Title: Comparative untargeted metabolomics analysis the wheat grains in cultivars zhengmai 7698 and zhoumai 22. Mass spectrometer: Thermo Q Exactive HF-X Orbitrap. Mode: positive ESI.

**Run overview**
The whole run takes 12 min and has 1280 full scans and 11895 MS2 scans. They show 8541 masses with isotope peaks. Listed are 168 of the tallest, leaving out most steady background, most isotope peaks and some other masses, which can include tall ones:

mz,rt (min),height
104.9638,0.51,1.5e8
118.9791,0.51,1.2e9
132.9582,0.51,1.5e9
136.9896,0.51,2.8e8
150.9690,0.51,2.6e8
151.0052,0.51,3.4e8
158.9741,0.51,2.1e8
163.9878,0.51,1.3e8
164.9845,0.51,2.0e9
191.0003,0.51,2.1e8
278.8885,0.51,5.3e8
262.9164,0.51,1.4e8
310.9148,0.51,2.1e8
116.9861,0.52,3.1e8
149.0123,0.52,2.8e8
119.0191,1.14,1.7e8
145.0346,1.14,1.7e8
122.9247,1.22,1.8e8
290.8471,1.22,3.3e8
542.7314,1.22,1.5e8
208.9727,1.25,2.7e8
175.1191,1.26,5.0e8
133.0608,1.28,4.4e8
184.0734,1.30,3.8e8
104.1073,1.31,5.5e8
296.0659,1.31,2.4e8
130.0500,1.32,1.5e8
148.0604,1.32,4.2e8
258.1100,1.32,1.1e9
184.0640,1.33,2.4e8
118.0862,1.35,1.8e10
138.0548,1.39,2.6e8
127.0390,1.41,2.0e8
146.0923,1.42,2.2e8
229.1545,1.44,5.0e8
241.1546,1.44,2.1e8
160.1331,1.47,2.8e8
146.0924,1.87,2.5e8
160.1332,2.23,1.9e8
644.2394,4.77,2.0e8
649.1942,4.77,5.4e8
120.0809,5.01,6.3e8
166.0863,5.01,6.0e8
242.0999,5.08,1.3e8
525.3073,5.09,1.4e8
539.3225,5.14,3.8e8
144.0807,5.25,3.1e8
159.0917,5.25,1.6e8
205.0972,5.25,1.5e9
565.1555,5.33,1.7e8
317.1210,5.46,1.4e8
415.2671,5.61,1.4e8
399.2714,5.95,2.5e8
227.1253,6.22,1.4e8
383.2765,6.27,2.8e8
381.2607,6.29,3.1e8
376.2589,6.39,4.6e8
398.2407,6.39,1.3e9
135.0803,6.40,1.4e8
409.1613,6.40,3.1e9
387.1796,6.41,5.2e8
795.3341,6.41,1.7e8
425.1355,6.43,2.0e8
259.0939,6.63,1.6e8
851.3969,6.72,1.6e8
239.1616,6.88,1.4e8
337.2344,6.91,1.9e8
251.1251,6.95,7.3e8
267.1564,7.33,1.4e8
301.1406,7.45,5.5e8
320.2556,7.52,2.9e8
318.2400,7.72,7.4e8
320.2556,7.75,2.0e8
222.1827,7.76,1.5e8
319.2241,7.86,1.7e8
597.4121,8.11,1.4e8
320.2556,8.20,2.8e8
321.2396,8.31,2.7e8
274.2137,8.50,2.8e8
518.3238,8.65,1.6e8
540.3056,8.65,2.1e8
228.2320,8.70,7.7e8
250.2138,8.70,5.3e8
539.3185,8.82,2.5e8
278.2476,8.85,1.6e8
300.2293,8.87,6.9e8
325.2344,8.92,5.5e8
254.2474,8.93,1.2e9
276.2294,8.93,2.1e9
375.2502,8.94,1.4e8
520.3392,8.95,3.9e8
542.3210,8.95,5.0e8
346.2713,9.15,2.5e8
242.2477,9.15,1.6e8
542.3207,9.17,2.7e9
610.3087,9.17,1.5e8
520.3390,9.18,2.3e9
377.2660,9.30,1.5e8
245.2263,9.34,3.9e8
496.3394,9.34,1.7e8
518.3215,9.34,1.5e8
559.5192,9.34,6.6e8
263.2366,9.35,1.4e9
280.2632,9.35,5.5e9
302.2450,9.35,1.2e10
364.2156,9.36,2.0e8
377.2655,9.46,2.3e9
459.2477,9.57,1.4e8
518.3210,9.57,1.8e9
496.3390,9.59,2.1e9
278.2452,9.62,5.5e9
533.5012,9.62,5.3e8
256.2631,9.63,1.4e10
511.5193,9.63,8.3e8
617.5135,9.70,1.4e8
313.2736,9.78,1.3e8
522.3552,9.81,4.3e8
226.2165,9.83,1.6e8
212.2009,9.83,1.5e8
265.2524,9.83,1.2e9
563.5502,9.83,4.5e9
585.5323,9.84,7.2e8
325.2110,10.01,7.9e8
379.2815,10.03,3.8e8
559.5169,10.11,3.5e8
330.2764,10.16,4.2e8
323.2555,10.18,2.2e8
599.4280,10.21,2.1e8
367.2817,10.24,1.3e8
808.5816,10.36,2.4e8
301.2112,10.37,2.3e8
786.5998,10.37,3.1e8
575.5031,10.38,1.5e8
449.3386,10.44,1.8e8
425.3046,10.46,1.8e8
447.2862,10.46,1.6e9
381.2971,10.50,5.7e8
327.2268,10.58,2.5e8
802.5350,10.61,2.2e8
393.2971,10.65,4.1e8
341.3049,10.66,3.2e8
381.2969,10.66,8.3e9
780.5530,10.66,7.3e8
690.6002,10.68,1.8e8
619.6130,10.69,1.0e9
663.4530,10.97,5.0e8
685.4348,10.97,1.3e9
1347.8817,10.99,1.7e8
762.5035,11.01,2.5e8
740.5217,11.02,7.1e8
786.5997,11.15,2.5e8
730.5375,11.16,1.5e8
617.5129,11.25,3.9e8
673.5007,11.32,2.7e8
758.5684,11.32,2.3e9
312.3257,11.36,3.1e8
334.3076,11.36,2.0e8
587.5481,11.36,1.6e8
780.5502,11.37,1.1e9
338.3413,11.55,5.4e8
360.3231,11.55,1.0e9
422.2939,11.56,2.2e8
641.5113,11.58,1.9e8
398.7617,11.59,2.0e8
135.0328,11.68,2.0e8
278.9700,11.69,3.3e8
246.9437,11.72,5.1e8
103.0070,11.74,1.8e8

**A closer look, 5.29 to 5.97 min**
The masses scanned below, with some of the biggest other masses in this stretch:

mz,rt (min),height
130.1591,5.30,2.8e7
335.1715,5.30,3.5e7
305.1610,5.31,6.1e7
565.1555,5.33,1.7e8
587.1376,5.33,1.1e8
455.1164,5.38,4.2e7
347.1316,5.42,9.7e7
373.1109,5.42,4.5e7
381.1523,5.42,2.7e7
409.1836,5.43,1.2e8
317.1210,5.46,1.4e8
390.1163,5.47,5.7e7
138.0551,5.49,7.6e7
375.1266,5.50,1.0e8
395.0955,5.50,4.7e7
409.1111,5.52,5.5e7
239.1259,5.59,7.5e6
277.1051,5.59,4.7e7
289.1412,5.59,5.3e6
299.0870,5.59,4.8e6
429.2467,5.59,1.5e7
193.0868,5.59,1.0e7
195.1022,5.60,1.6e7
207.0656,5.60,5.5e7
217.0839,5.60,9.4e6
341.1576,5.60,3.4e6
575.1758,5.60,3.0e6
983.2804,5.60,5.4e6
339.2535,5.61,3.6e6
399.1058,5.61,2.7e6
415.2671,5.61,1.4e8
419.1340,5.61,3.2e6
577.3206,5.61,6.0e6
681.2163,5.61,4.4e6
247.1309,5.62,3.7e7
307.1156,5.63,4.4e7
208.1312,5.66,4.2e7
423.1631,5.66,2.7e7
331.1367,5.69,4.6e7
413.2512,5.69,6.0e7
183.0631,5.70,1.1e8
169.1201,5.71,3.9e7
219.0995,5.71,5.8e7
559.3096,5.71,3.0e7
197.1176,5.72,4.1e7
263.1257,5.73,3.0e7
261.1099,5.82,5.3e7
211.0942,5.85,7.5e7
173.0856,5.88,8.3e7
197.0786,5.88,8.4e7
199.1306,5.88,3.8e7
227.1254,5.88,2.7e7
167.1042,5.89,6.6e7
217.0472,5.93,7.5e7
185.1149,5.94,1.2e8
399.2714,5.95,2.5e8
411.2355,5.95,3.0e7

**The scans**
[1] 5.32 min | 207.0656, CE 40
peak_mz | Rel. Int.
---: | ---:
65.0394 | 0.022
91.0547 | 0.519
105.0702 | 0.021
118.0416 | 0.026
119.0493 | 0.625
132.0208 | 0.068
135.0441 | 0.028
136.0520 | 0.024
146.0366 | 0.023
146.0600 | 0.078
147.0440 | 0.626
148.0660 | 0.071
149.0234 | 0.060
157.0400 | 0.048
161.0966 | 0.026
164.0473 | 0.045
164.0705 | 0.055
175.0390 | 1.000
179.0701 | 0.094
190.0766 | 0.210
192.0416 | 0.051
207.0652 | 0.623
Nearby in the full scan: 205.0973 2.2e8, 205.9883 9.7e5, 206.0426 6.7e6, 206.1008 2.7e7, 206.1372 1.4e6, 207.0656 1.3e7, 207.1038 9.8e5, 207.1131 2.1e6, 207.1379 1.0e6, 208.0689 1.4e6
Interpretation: [M+H-H2O]+ of C11H12O5, probably Sinapic acid, COc1cc(C=CC(=O)O)cc(OC)c1O. Estimated probability 0.81. Likely class: Cinnamic acids and derivatives.
Assigned peaks: 207.0652 = C11H11O4+ precursor; 179.0701 = C10H11O3+; 175.0390 = C10H7O3+; 149.0234 = C8H5O3+; 147.0440 = C9H7O2+ coumaroyl acylium; 119.0493 = C8H7O+; 91.0547 = C7H7+ benzyl/tropylium
Ranked candidates for C11H12O5 [M+H-H2O]+: Sinapic acid, COc1cc(C=CC(=O)O)cc(OC)c1O: 0.81; other: 0.19

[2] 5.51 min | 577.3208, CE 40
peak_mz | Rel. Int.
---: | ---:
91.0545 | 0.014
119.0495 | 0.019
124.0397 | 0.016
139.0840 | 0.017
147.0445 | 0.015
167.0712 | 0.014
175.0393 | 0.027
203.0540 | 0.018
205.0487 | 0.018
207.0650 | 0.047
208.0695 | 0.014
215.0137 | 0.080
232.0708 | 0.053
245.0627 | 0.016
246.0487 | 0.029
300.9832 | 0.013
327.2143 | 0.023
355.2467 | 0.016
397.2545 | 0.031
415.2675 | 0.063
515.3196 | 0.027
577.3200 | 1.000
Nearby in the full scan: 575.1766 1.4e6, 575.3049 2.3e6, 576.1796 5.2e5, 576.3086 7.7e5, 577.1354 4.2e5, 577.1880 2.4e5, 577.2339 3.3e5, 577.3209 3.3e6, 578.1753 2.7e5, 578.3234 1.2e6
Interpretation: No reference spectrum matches. Formula: undetermined. Neutral losses: C6H10O5 to 415.2675. Fragments with one fitting formula: 167.0712 C9H11O3+, 124.0397 C6H6NO2+, 91.0545 C7H7+. Often a marker: 91.0545 (benzyl or tropylium); isomers are possible.

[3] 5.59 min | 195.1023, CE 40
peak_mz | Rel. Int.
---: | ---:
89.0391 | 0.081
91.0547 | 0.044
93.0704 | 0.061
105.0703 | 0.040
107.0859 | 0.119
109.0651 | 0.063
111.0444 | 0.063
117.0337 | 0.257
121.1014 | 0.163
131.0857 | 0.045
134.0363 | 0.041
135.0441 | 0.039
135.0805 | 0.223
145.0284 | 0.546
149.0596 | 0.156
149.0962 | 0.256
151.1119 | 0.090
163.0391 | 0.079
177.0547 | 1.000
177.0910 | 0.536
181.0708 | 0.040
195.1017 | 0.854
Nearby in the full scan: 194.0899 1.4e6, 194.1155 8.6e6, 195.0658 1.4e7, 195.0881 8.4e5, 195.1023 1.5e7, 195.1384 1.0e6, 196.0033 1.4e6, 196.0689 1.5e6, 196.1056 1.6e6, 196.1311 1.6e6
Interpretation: Ion formula C11H15O3+; adduct and structure open. Estimated probability 0.98. The spectrum may be mixed.
Assigned peaks: 195.1017 = C11H15O3+ precursor; 177.0910 = C11H13O2+; 151.1119 = C10H15O+; 149.0962 = C10H13O+; 149.0596 = C9H9O2+; 135.0805 = C9H11O+; 131.0857 = C10H11+; 121.1014 = C9H13+; 117.0337 = C8H5O+; 111.0444 = C6H7O2+; 109.0651 = C7H9O+; 107.0859 = C8H11+; 93.0704 = C7H9+; 91.0547 = C7H7+; 89.0391 = C7H5+

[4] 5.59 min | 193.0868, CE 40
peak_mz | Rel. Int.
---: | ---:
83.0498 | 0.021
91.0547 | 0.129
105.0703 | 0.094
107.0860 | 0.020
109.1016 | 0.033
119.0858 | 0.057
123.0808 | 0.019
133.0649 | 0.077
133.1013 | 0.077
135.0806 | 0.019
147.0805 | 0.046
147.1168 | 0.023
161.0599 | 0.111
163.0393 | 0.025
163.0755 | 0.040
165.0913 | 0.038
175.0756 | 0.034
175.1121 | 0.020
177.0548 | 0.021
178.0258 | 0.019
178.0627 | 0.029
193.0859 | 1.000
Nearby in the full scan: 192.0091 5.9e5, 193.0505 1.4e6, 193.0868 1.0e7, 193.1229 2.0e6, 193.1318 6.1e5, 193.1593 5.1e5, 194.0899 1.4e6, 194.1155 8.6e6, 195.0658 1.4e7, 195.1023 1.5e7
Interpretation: Ion formula C11H13O3+; adduct and structure open. Estimated probability 1.00.
Assigned peaks: 193.0859 = C11H13O3+ precursor; 178.0627 = C10H10O3+•; 177.0548 = C10H9O3+; 175.0756 = C11H11O2+; 165.0913 = C10H13O2+; 163.0755 = C10H11O2+; 163.0393 = C9H7O3+; 161.0599 = C10H9O2+; 147.0805 = C10H11O+; 135.0806 = C9H11O+; 133.0649 = C9H9O+; 123.0808 = C8H11O+; 119.0858 = C9H11+; 109.1016 = C8H13+; 107.0860 = C8H11+; 105.0703 = C8H9+; 91.0547 = C7H7+; 83.0498 = C5H7O+

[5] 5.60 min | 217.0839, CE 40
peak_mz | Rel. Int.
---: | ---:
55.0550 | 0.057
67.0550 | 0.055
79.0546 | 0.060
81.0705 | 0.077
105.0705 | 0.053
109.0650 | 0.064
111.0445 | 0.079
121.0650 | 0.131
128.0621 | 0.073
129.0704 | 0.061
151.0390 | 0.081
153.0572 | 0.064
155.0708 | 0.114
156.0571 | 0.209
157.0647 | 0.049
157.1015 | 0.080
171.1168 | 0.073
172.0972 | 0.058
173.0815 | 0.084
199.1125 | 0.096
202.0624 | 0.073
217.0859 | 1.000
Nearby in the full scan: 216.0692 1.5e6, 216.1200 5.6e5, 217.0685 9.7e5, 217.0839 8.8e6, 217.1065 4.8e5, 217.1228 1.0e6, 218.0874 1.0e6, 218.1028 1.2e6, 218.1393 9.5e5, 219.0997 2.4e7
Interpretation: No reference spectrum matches. Formula: undetermined. Fragments with one fitting formula: 155.0708 C8H11O3+, 121.0650 C8H9O+, 111.0445 C6H7O2+, 109.0650 C7H9O+, 105.0705 C8H9+, 81.0705 C6H9+, 79.0546 C6H7+, 67.0550 C5H7+, 55.0550 C4H7+.

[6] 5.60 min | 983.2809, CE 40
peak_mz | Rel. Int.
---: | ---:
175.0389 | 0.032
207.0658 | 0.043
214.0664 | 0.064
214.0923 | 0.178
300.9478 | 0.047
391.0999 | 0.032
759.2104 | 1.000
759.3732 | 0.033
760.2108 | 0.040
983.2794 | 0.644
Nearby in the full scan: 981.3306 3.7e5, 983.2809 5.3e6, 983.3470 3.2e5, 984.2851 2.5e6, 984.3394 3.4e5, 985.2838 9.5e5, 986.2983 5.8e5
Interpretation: Ion C45H52NaO23+, likely [M+Na]+ of C45H52O23; structure open. Estimated probability 0.88. Likely class: Cinnamic acids and derivatives.
Assigned peaks: 983.2794 = C45H52NaO23+ precursor; 759.2104 = C34H40NaO18+; 207.0658 = C11H11O4+
Ranked candidates for C45H52O23 [M+Na]+: COc1cc(C=CC(=O)OC2OC(COC3OC(CO)C(O)C(O)C3OC(=O)C=Cc3cc(OC)c(O)c(OC)c3)C(O)C(O)C2OC(=O)C=Cc2cc(OC)c(O)c(OC)c2)cc(OC)c1O: 0.29; COc1cc(C=CC(=O)OCC2OC(OC3(CO)OC(CO)C(OC(=O)C=Cc4cc(OC)c(O)c(OC)c4)C3OC(=O)C=Cc3cc(OC)c(O)c(OC)c3)C(O)C(O)C2O)cc(OC)c1O: 0.05; COc1cc(C=CC(=O)OCC2OC(OCC3OC(OC(=O)C=Cc4cc(OC)c(O)c(OC)c4)C(OC(=O)C=Cc4cc(OC)c(O)c(OC)c4)C(O)C3O)C(O)C(O)C2O)cc(OC)c1O: 0.04; COc1cc(C=CC(=O)OCC2OC(OC3(CO)OC(COC(=O)C=Cc4cc(OC)c(O)c(OC)c4)C(O)C3OC(=O)C=Cc3cc(OC)c(O)c(OC)c3)C(O)C(O)C2O)cc(OC)c1O: 0.03; other: 0.59

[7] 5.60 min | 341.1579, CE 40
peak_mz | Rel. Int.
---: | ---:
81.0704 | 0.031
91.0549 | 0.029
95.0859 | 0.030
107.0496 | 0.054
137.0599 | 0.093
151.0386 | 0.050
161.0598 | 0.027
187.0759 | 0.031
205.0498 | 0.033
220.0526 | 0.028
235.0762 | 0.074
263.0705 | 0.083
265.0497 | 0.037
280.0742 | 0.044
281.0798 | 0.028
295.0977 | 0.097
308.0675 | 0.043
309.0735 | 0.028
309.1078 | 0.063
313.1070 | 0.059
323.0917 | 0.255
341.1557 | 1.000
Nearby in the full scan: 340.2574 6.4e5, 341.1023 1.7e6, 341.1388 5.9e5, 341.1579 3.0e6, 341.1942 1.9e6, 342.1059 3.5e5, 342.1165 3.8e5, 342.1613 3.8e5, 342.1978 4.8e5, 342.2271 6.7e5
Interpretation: Probably not a sample metabolite as such: calcium adduct ion, CaC15H29N2O2S+. Estimated probability 0.52. The spectrum may be mixed.

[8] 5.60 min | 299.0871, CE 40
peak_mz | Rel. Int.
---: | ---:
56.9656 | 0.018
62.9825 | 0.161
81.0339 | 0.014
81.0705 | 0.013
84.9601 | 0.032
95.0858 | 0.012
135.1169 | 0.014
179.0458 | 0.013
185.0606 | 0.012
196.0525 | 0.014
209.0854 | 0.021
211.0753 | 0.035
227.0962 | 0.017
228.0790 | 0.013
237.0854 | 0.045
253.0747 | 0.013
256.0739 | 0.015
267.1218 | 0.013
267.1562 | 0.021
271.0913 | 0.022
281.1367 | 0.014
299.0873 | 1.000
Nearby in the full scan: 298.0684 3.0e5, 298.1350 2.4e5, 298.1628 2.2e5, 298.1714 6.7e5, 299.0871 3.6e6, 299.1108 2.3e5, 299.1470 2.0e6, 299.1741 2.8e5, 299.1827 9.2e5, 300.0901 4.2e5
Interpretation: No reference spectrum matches. Formula: undetermined. Fragments with one fitting formula: 95.0858 C7H11+, 81.0705 C6H9+, 81.0339 C5H5O+. The spectrum may be mixed.

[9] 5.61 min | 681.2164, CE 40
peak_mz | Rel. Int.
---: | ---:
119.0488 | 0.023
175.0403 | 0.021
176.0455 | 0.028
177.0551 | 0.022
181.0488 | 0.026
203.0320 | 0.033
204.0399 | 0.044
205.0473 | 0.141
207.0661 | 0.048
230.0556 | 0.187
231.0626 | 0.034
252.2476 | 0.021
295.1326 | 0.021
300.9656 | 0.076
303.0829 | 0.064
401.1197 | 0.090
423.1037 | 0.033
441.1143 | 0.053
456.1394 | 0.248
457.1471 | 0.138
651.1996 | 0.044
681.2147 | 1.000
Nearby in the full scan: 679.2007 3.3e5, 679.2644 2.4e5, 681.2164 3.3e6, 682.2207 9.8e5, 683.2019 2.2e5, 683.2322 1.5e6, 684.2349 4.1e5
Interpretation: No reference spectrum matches. Formula: undetermined.

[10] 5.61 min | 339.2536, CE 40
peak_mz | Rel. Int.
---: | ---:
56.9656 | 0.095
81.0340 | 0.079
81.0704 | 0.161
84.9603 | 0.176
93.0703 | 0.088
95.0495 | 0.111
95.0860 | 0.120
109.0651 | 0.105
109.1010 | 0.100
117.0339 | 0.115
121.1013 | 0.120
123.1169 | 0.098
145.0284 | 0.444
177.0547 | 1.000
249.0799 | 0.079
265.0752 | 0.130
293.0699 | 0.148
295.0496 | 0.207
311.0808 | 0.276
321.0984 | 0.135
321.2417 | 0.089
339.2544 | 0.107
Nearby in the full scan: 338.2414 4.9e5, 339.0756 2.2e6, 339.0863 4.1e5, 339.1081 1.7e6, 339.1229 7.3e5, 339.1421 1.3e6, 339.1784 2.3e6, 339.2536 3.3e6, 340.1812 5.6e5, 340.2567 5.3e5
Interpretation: Ion formula C20H35O4+; adduct and structure open. This ion alone may not settle the call. The spectrum may be mixed.

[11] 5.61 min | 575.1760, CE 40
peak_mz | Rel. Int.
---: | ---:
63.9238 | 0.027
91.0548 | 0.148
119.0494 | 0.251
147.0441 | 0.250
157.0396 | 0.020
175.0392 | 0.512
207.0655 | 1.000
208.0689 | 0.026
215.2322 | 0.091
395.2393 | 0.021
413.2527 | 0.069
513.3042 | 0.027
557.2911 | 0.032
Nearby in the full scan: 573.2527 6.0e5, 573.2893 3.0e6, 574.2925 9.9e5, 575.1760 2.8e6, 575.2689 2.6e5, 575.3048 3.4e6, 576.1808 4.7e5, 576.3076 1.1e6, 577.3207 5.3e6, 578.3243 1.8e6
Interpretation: Ion C28H31O13+, likely [M+H]+ of C28H30O13; structure open. Estimated probability 0.91.
Assigned peaks: 207.0655 = C11H11O4+; 175.0392 = C10H7O3+; 147.0441 = C9H7O2+; 119.0494 = C8H7O+; 91.0548 = C7H7+
Ranked candidates for C28H32O14 [M+H-H2O]+: Disinapoyl Hexoside, COc1cc(C=CC(=O)OC2OC(CO)C(O)C(O)C2OC(=O)C=Cc2cc(OC)c(O)c(OC)c2)cc(OC)c1O: 0.15; COc1cc(C=CC(=O)OC2OC(CO)C(O)C(OC(=O)C=Cc3cc(OC)c(O)c(OC)c3)C2O)cc(OC)c1O: 0.12; other: 0.73

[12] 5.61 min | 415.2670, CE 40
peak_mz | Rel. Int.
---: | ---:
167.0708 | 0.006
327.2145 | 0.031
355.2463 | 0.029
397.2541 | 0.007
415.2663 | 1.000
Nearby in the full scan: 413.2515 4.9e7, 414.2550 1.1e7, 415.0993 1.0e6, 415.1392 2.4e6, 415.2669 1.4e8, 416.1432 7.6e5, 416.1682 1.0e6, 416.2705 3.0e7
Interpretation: Ion formula probably C20H40NaO7+. This ion alone may not settle the call. Estimated probability 0.73.
Assigned peaks: 415.2663 = C20H40NaO7+ precursor; 355.2463 = C18H36NaO5+; 327.2145 = C16H32NaO5+; 167.0708 = C9H11O3+

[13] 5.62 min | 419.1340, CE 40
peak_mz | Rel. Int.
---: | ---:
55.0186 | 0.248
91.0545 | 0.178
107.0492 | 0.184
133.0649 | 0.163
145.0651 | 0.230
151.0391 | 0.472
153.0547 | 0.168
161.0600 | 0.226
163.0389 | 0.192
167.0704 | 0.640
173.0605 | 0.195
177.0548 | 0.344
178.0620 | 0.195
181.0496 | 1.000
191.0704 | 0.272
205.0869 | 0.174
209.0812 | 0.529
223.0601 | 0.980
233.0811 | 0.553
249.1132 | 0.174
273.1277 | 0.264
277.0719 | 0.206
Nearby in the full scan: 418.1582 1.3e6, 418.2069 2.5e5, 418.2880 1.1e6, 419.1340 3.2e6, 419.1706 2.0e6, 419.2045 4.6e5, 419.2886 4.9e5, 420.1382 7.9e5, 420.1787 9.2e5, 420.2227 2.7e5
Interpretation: Ion C21H23O9+, likely [M+H]+ of C21H22O9; structure open. Estimated probability 0.76.
Assigned peaks: 277.0719 = C14H13O6+; 273.1277 = C20H17O+; 249.1132 = C14H17O4+; 233.0811 = C13H13O4+; 223.0601 = C11H11O5+; 209.0812 = C11H13O4+; 205.0869 = C12H13O3+; 191.0704 = C11H11O3+; 181.0496 = C9H9O4+; 178.0620 = C10H10O3+•; 177.0548 = C10H9O3+; 173.0605 = C11H9O2+; 167.0704 = C9H11O3+; 163.0389 = C9H7O3+; 161.0600 = C10H9O2+; 153.0547 = C8H9O3+; 151.0391 = C8H7O3+; 145.0651 = C10H9O+; 133.0649 = C9H9O+; 107.0492 = C7H7O+; 91.0545 = C7H7+; 55.0186 = C3H3O+

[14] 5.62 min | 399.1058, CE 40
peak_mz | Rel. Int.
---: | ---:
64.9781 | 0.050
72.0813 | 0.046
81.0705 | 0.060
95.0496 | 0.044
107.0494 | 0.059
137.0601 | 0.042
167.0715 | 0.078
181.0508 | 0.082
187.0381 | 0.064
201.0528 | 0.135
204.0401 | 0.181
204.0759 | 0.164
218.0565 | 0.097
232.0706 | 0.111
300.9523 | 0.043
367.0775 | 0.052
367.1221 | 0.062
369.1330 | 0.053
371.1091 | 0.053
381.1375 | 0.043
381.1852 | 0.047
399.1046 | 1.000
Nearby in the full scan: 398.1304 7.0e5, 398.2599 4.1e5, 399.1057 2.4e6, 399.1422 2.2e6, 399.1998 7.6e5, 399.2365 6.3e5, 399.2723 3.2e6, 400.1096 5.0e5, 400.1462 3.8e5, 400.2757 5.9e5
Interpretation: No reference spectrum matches. Formula: undetermined. Fragments with one fitting formula: 167.0715 C9H11O3+, 107.0494 C7H7O+, 95.0496 C6H7O+, 81.0705 C6H9+, 72.0813 C4H10N+. The spectrum may be mixed.

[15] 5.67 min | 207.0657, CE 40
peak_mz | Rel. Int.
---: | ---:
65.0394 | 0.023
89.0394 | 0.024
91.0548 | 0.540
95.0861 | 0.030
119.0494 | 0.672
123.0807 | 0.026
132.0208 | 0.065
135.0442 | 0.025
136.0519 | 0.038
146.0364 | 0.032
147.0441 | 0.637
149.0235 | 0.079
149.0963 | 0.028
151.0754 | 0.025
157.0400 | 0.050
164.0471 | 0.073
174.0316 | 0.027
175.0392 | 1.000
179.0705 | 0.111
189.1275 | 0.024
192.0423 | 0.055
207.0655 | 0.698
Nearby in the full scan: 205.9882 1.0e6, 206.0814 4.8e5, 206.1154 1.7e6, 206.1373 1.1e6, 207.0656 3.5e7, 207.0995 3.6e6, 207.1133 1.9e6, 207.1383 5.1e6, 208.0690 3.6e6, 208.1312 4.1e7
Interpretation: Ion formula C11H11O4+; adduct and structure open. Estimated probability 1.00. Likely class: Cinnamic acids and derivatives.
Assigned peaks: 207.0655 = C11H11O4+ precursor; 179.0705 = C10H11O3+; 175.0392 = C10H7O3+; 149.0235 = C8H5O3+; 147.0441 = C9H7O2+; 119.0494 = C8H7O+; 91.0548 = C7H7+

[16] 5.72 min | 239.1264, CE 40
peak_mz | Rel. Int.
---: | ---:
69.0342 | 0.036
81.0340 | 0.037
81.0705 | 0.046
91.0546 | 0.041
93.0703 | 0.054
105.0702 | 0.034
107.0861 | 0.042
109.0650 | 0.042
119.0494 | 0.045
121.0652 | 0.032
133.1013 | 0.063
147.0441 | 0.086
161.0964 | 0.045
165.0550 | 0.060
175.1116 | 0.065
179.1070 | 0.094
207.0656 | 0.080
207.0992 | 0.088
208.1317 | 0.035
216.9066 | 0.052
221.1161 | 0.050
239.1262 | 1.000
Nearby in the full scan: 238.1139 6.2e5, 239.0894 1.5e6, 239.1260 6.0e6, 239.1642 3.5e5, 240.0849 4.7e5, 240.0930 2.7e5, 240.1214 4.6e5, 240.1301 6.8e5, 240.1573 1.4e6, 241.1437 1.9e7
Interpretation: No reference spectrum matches. Formula: undetermined. Neutral losses: H2O to 221.1161, CH2O2 + H2O to 175.1116. Fragments with one fitting formula: 133.1013 C10H13+, 121.0652 C8H9O+, 109.0650 C7H9O+, 107.0861 C8H11+, 105.0702 C8H9+, 93.0703 C7H9+, 91.0546 C7H7+, 81.0705 C6H9+, 81.0340 C5H5O+, 69.0342 C4H5O+. Often a marker: 91.0546 (benzyl or tropylium); isomers are possible.

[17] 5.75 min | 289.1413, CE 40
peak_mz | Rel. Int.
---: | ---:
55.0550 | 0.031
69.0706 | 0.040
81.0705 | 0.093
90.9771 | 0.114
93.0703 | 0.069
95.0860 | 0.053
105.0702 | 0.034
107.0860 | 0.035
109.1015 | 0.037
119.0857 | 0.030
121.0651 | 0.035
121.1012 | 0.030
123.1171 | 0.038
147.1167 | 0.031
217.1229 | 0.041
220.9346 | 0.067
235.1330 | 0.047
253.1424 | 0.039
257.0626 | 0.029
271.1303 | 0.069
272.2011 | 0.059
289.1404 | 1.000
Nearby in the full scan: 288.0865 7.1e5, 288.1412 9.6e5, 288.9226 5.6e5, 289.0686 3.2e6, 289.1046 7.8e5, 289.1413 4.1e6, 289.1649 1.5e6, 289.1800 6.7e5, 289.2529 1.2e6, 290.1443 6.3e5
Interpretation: Ion C15H22NaO4+, likely [M+Na]+ of C15H22O4; structure open. Estimated probability 0.99. The spectrum may be mixed.
Assigned peaks: 289.1404 = C15H22NaO4+ precursor; 271.1303 = C15H20NaO3+; 235.1330 = C14H19O3+; 217.1229 = C14H17O2+; 147.1167 = C11H15+; 123.1171 = C9H15+; 121.1012 = C9H13+; 121.0651 = C8H9O+; 119.0857 = C9H11+; 109.1015 = C8H13+; 107.0860 = C8H11+; 105.0702 = C8H9+; 95.0860 = C7H11+; 93.0703 = C7H9+; 81.0705 = C6H9+; 69.0706 = C5H9+; 55.0550 = C4H7+

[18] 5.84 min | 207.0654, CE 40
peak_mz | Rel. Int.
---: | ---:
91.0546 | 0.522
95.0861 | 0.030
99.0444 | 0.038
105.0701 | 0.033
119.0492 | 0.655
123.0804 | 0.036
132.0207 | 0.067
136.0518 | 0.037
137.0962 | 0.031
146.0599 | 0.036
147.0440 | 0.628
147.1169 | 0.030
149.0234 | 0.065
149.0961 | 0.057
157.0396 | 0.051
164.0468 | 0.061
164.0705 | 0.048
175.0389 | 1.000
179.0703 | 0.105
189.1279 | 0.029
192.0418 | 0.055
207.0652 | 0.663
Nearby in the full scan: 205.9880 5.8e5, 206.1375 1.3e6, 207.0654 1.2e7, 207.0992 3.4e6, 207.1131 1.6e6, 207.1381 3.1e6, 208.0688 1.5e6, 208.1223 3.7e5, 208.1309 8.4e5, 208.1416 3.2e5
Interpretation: Ion formula C11H11O4+; adduct and structure open. Estimated probability 1.00. Likely class: Cinnamic acids and derivatives.
Assigned peaks: 207.0652 = C11H11O4+ precursor; 179.0703 = C10H11O3+; 175.0389 = C10H7O3+; 149.0234 = C8H5O3+; 147.0440 = C9H7O2+; 119.0492 = C8H7O+; 91.0546 = C7H7+

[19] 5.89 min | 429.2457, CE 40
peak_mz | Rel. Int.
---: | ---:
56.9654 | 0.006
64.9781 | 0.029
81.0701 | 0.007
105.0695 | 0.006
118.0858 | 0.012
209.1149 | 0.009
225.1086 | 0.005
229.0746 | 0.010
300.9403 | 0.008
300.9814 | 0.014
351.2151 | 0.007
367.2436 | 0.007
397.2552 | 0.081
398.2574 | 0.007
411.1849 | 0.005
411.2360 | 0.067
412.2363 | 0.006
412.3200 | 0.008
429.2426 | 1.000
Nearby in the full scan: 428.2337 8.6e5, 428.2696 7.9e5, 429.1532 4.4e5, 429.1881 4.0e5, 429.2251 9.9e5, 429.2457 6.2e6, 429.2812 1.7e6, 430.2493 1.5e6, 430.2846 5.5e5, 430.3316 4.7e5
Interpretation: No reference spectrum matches. Formula: undetermined. Neutral losses: H2O to 411.2360. Fragments with one fitting formula: 118.0858 C5H12NO2+, 105.0695 C8H9+, 81.0701 C6H9+.

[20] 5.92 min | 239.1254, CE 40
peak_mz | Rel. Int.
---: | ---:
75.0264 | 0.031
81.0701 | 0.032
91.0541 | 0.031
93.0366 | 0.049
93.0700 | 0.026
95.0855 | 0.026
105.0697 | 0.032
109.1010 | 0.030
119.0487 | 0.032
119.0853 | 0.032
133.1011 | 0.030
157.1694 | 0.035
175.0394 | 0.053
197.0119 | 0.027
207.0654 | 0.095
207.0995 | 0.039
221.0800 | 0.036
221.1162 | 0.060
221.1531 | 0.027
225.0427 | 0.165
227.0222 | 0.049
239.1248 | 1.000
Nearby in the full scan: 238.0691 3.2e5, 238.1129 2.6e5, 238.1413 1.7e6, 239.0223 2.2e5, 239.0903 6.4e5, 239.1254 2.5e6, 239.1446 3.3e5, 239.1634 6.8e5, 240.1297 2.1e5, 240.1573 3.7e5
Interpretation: Ion formula probably C11H20NaO4+. A better scan would help confirm this.

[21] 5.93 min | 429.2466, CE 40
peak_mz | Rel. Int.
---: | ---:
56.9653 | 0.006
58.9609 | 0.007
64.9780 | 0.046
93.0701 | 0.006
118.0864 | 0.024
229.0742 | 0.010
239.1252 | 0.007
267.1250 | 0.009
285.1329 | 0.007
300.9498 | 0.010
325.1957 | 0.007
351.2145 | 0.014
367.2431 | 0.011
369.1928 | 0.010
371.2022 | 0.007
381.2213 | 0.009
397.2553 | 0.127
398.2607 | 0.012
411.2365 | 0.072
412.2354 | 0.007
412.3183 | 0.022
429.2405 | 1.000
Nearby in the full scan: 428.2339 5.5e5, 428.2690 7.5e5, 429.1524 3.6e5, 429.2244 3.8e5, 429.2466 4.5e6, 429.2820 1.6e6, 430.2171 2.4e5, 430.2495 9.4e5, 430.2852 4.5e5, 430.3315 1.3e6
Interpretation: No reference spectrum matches. Formula: undetermined. Neutral losses: H2O to 411.2365. Fragments with one fitting formula: 118.0864 C5H12NO2+, 93.0701 C7H9+.

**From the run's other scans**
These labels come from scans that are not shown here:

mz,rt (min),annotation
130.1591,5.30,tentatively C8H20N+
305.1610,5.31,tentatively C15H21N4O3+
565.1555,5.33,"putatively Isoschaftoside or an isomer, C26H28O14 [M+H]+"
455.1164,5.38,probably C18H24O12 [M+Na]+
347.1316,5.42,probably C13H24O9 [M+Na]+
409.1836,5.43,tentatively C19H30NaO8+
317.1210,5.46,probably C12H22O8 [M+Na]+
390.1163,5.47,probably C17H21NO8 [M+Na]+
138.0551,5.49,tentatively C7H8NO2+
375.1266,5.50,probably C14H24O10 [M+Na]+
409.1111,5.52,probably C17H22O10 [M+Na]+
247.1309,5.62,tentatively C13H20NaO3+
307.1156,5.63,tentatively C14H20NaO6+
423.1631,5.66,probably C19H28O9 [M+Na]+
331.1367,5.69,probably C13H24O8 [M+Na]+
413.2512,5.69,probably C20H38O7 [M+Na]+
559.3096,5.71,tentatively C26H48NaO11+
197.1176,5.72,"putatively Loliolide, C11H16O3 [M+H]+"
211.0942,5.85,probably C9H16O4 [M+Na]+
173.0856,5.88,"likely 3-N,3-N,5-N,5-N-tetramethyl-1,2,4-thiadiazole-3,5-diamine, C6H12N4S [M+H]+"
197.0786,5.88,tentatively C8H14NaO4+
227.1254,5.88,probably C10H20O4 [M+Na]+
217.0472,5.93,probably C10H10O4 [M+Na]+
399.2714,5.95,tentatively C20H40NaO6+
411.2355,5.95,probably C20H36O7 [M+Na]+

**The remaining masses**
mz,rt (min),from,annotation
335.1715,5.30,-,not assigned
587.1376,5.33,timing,probably [M+Na]+ of the molecule that gives 565.1555 (putatively Isoschaftoside or an isomer)
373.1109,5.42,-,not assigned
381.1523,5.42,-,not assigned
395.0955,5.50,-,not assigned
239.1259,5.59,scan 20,tentatively C11H20NaO4+
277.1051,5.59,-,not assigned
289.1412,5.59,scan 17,probably C15H22O4 [M+Na]+ (the spectrum may be mixed)
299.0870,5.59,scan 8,not assigned
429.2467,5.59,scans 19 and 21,not assigned
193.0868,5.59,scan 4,C11H13O3+
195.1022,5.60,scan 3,C11H15O3+ (the spectrum may be mixed)
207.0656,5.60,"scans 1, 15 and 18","likely Sinapic acid, C11H12O5 [M+H-H2O]+"
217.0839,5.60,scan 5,not assigned
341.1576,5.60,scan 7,probably a calcium adduct ion
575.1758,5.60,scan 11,probably C28H30O13 [M+H]+
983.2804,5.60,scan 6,probably C45H52O23 [M+Na]+
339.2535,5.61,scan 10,probably C20H35O4+ (the spectrum may be mixed)
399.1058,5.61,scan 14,not assigned
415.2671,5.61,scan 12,tentatively C20H40NaO7+
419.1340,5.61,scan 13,probably C21H22O9 [M+H]+
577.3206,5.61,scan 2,not assigned
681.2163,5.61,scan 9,not assigned
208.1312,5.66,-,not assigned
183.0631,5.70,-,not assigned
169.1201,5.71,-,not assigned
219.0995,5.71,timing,probably [M+Na]+ of the molecule that gives 197.1176 (putatively Loliolide)
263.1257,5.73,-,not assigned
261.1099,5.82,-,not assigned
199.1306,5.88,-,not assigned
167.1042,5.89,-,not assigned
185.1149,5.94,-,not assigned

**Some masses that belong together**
- At 5.33 min, 2 masses probably come from one molecule, putatively Isoschaftoside or an isomer (C26H28O14): 565.1555 [M+H]+ and 587.1376 [M+Na]+.
- At 5.72 min, 2 masses probably come from one molecule, putatively Loliolide (C11H16O3): 197.1176 [M+H]+ and 219.0995 [M+Na]+.